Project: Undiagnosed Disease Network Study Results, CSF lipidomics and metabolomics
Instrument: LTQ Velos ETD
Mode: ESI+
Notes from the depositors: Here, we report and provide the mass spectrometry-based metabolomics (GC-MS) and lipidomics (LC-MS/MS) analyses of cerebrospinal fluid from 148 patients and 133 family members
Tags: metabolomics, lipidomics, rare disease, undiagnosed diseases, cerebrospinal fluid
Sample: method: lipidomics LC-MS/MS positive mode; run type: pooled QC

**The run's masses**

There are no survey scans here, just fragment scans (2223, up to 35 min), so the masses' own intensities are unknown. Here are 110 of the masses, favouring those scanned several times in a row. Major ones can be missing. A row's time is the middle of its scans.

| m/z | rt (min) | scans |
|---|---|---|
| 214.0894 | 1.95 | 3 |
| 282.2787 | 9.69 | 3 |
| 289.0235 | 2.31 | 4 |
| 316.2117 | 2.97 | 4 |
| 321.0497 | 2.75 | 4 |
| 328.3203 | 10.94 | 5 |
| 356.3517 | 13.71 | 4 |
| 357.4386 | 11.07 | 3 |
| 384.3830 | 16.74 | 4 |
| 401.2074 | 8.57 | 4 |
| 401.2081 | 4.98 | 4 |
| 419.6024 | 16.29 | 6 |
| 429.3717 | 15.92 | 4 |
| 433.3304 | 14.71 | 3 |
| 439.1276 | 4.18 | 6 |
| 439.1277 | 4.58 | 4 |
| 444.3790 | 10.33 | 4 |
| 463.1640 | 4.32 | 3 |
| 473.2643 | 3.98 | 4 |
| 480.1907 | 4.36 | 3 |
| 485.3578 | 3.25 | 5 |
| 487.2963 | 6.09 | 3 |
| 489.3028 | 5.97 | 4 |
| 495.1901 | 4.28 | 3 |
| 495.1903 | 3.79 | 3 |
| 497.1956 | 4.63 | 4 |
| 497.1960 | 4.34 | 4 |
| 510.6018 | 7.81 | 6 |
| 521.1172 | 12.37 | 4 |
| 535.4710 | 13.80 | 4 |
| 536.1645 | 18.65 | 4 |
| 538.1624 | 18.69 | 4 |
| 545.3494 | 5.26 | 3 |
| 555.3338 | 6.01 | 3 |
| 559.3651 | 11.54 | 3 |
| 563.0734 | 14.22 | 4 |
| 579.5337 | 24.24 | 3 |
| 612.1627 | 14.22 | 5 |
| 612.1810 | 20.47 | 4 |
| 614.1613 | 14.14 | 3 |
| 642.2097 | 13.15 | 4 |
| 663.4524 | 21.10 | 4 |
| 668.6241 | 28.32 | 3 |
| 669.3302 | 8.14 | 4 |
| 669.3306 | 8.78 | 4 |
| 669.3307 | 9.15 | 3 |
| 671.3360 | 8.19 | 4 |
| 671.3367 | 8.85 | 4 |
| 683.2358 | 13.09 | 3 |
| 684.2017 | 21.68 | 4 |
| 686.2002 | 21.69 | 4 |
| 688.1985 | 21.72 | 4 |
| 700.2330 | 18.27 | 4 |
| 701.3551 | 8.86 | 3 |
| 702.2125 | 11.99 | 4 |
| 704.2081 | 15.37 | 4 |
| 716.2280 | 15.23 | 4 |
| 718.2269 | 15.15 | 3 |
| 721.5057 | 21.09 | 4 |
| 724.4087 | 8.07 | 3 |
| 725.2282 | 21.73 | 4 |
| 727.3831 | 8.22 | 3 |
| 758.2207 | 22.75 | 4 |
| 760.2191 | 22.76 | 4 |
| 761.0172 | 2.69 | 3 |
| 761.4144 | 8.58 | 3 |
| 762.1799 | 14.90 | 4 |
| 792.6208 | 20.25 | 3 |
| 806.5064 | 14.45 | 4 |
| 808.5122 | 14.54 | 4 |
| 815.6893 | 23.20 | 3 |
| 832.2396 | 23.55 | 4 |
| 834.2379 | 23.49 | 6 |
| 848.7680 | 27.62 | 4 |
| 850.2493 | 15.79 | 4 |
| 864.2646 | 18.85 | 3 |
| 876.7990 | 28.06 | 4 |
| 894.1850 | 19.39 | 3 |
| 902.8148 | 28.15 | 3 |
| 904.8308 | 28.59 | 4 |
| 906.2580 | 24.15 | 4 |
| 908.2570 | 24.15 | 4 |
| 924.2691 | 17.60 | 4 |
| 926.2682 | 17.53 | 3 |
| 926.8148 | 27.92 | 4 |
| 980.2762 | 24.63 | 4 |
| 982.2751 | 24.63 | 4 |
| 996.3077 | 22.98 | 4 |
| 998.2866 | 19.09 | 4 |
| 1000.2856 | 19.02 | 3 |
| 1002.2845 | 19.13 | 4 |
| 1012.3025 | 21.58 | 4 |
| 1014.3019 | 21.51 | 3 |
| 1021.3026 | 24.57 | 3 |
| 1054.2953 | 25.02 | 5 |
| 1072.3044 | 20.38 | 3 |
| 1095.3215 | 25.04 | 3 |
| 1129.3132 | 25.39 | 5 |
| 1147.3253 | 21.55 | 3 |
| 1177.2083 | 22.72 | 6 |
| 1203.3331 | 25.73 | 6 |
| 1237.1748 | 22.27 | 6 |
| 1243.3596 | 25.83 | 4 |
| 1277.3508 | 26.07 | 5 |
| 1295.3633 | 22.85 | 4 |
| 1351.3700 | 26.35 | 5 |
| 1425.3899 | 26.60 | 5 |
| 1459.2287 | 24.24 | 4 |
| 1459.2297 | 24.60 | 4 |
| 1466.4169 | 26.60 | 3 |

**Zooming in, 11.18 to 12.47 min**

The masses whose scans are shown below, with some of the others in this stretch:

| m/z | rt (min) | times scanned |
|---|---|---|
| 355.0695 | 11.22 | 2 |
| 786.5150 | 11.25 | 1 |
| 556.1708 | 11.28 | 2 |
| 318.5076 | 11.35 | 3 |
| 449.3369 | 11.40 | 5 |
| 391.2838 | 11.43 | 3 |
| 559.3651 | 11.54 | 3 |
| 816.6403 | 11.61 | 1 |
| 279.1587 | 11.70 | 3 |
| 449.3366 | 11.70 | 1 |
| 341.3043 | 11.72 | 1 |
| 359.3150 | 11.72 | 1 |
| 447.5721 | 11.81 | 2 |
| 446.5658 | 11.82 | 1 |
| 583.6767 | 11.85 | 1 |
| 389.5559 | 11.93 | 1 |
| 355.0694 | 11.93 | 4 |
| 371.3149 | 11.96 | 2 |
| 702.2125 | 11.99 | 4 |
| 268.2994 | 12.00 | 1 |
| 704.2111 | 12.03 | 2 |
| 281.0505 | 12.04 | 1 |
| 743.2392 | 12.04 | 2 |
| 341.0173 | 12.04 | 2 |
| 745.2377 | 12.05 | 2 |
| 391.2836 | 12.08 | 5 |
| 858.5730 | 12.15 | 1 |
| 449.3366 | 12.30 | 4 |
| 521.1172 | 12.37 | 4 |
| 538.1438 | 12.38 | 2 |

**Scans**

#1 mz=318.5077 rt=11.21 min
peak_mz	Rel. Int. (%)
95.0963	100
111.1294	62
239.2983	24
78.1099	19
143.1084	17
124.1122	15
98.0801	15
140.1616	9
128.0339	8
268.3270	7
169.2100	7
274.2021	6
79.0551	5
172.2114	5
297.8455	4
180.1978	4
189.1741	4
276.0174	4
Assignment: No confident formula. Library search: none.

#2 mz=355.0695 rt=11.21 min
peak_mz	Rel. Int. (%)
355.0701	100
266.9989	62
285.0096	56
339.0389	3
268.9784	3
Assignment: Likely siloxane background ion. (p = 0.95)

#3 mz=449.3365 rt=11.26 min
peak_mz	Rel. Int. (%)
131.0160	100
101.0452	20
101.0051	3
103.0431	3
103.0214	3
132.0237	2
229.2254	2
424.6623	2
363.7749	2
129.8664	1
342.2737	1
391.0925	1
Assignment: Ion formula probably C26H45N2O4+. This scan alone may not settle the call. Some main peaks are unassigned, so the spectrum may be mixed.

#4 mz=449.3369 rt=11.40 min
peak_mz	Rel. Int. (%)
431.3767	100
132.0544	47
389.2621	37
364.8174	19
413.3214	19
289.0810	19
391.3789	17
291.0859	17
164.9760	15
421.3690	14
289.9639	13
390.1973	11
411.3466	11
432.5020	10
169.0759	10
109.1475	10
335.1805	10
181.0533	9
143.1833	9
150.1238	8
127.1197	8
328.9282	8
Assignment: Ion formula probably C26H45N2O4+. This scan alone may not settle the call. Some main peaks are unassigned, so the spectrum may be mixed.

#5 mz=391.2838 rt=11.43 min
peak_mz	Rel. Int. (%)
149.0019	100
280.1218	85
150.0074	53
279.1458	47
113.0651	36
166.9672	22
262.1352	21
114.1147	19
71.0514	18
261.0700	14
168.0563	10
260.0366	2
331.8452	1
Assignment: Composition C24H39O4+; not identified further. This scan alone may not settle the call. Some main peaks are unassigned, so the spectrum may be mixed.

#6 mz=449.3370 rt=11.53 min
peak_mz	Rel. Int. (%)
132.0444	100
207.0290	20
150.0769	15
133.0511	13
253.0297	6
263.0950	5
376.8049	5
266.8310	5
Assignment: Ion formula probably C26H45N2O4+. This scan alone may not settle the call. (p = 0.75).
Assigned peaks: 132.0444 C8H6NO+ | 150.0769 C5H12NO4+

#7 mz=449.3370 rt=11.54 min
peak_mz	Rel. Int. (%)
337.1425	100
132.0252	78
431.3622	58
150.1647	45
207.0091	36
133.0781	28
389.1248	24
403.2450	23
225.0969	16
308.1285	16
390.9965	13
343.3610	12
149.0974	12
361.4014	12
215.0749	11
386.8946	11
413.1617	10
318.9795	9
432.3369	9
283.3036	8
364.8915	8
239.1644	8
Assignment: Ion formula probably C26H45N2O4+. This scan alone may not settle the call. Some main peaks are unassigned, so the spectrum may be mixed.

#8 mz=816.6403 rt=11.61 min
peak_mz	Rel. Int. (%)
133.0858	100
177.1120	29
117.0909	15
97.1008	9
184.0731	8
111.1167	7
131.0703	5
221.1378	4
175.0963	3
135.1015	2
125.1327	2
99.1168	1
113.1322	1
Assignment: Likely formula C42H86O13 ([M+NH4]+, ion C42H90NO13+). (p = 0.93). Class: Organooxygen compounds.
Assigned peaks: 97.1008 C7H13+ | 111.1167 C8H15+ | 117.0909 C6H13O2+ | 131.0703 C6H11O3+ | 133.0858 C6H13O3+ | 177.1120 C8H17O4+ | 221.1378 C10H21O5+
Structure candidates for C42H86O13 [M+NH4]+, most likely first: CCCCCCCCCCCCCCCCCCOCCOCCOCCOCCOCCOCCOCCOCCOCCOCCOCCOCCO: 0.49 | not listed: 0.51

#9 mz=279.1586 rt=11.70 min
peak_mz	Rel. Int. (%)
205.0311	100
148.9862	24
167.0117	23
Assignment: Ion formula probably C16H23O4+. Some main peaks are unassigned, so the spectrum may be mixed.

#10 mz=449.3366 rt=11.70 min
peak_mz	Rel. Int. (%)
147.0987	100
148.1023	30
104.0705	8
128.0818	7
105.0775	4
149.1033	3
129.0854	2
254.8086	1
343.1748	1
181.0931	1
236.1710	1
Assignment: Ion formula probably C26H45N2O4+. This scan alone may not settle the call. Some main peaks are unassigned, so the spectrum may be mixed.

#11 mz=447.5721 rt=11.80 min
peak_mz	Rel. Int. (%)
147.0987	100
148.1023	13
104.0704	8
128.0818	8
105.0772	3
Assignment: By mass alone: 128.0818 C5H10N3O+, 104.0704 C4H10NO2+. No confident formula. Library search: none.

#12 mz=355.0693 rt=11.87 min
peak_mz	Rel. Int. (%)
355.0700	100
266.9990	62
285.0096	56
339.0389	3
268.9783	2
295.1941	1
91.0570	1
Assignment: Likely siloxane background ion. (p = 0.95)

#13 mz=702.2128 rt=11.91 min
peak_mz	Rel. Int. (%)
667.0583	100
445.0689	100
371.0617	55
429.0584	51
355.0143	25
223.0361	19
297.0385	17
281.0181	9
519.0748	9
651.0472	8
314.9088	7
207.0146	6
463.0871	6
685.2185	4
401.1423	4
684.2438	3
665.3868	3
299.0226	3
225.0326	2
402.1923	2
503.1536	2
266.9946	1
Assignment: Likely siloxane background ion. This scan alone may not settle the call. (p = 0.93)

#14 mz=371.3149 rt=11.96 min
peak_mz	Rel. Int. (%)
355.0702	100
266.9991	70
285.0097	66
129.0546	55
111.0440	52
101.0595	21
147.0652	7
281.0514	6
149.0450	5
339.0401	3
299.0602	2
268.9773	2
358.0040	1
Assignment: Composition C22H43O4+; not identified further. This scan alone may not settle the call. Some main peaks are unassigned, so the spectrum may be mixed.

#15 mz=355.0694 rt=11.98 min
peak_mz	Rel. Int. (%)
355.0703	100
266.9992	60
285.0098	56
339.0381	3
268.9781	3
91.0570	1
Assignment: Likely siloxane background ion. (p = 0.95)

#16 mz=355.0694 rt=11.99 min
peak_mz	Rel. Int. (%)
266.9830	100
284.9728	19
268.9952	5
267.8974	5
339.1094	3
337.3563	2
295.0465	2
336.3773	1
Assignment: Likely inorganic or metal-containing ion. (p = 0.80)

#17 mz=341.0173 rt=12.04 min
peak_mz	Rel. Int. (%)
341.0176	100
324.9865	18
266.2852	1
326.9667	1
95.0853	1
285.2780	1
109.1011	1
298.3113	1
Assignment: Formula candidates: C14H14ClN2O2S2+, score 0.35; C10H15O9P2+, score 0.13. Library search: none.

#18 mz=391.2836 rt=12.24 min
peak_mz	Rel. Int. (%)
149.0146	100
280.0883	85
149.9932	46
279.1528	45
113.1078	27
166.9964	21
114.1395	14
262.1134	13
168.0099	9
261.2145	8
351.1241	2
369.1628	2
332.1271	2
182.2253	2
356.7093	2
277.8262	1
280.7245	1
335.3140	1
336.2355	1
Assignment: Ion formula probably C24H39O4+. This scan alone may not settle the call. Some main peaks are unassigned, so the spectrum may be mixed.

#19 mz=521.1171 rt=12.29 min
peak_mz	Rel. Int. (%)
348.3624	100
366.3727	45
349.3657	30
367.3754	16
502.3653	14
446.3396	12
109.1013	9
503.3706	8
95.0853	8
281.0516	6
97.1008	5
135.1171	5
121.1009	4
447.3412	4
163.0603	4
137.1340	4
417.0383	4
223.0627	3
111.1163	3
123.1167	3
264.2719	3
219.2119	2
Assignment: Likely siloxane background ion. This scan alone may not settle the call. (p = 0.93)

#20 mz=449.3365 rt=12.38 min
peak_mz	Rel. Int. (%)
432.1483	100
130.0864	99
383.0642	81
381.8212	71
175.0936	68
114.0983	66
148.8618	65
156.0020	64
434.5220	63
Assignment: Ion formula probably C26H45N2O4+. This scan alone may not settle the call.

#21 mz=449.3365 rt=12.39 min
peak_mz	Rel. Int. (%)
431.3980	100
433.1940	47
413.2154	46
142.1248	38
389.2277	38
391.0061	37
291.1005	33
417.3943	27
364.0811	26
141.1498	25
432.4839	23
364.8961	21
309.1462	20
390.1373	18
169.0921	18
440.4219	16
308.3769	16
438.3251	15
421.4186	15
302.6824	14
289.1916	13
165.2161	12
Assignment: Ion formula probably C26H45N2O4+. This scan alone may not settle the call. Some main peaks are unassigned, so the spectrum may be mixed.

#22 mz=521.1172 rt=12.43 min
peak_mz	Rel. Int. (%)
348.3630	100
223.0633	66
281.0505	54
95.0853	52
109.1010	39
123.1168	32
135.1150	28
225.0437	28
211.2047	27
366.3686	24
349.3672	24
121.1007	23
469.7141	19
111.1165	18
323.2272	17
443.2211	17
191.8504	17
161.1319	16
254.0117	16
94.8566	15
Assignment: Likely siloxane background ion. This scan alone may not settle the call. (p = 0.93)

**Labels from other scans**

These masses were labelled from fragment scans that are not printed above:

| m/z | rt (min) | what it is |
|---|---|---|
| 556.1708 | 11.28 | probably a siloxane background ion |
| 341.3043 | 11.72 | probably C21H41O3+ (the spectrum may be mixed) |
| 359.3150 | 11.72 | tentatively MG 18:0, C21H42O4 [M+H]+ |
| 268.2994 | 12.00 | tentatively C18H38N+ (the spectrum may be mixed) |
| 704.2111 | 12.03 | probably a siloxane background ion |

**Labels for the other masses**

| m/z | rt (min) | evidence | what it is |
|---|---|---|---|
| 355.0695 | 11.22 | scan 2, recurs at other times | probably a siloxane background ion (perhaps background, or a peak's tail) |
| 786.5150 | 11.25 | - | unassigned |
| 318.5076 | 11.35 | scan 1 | unassigned |
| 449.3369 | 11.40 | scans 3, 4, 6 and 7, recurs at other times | tentatively C26H45N2O4+ (the spectrum may be mixed) (perhaps background, or a peak's tail) |
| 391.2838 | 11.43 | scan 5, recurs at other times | probably C24H39O4+ (the spectrum may be mixed) (perhaps background, or a peak's tail) |
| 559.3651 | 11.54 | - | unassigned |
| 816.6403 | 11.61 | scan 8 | probably C42H86O13 [M+NH4]+ |
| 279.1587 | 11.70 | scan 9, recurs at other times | tentatively C16H23O4+ (the spectrum may be mixed) (perhaps background, or a peak's tail) |
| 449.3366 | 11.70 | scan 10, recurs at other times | tentatively C26H45N2O4+ (the spectrum may be mixed) (perhaps background, or a peak's tail) |
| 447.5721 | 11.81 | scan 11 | unassigned |
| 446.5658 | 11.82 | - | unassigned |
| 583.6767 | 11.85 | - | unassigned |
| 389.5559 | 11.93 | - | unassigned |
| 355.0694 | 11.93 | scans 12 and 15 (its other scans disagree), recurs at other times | probably a siloxane background ion (perhaps background, or a peak's tail) |
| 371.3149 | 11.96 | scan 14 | probably C22H43O4+ (the spectrum may be mixed) |
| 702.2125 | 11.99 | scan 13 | probably a siloxane background ion |
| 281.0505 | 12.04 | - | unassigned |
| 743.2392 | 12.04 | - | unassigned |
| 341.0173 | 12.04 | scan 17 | unassigned |
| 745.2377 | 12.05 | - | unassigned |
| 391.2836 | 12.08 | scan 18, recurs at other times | tentatively C24H39O4+ (the spectrum may be mixed) (perhaps background, or a peak's tail) |
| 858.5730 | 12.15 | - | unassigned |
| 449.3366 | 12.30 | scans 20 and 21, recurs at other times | tentatively C26H45N2O4+ (perhaps background, or a peak's tail) |
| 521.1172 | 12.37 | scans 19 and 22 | probably a siloxane background ion |
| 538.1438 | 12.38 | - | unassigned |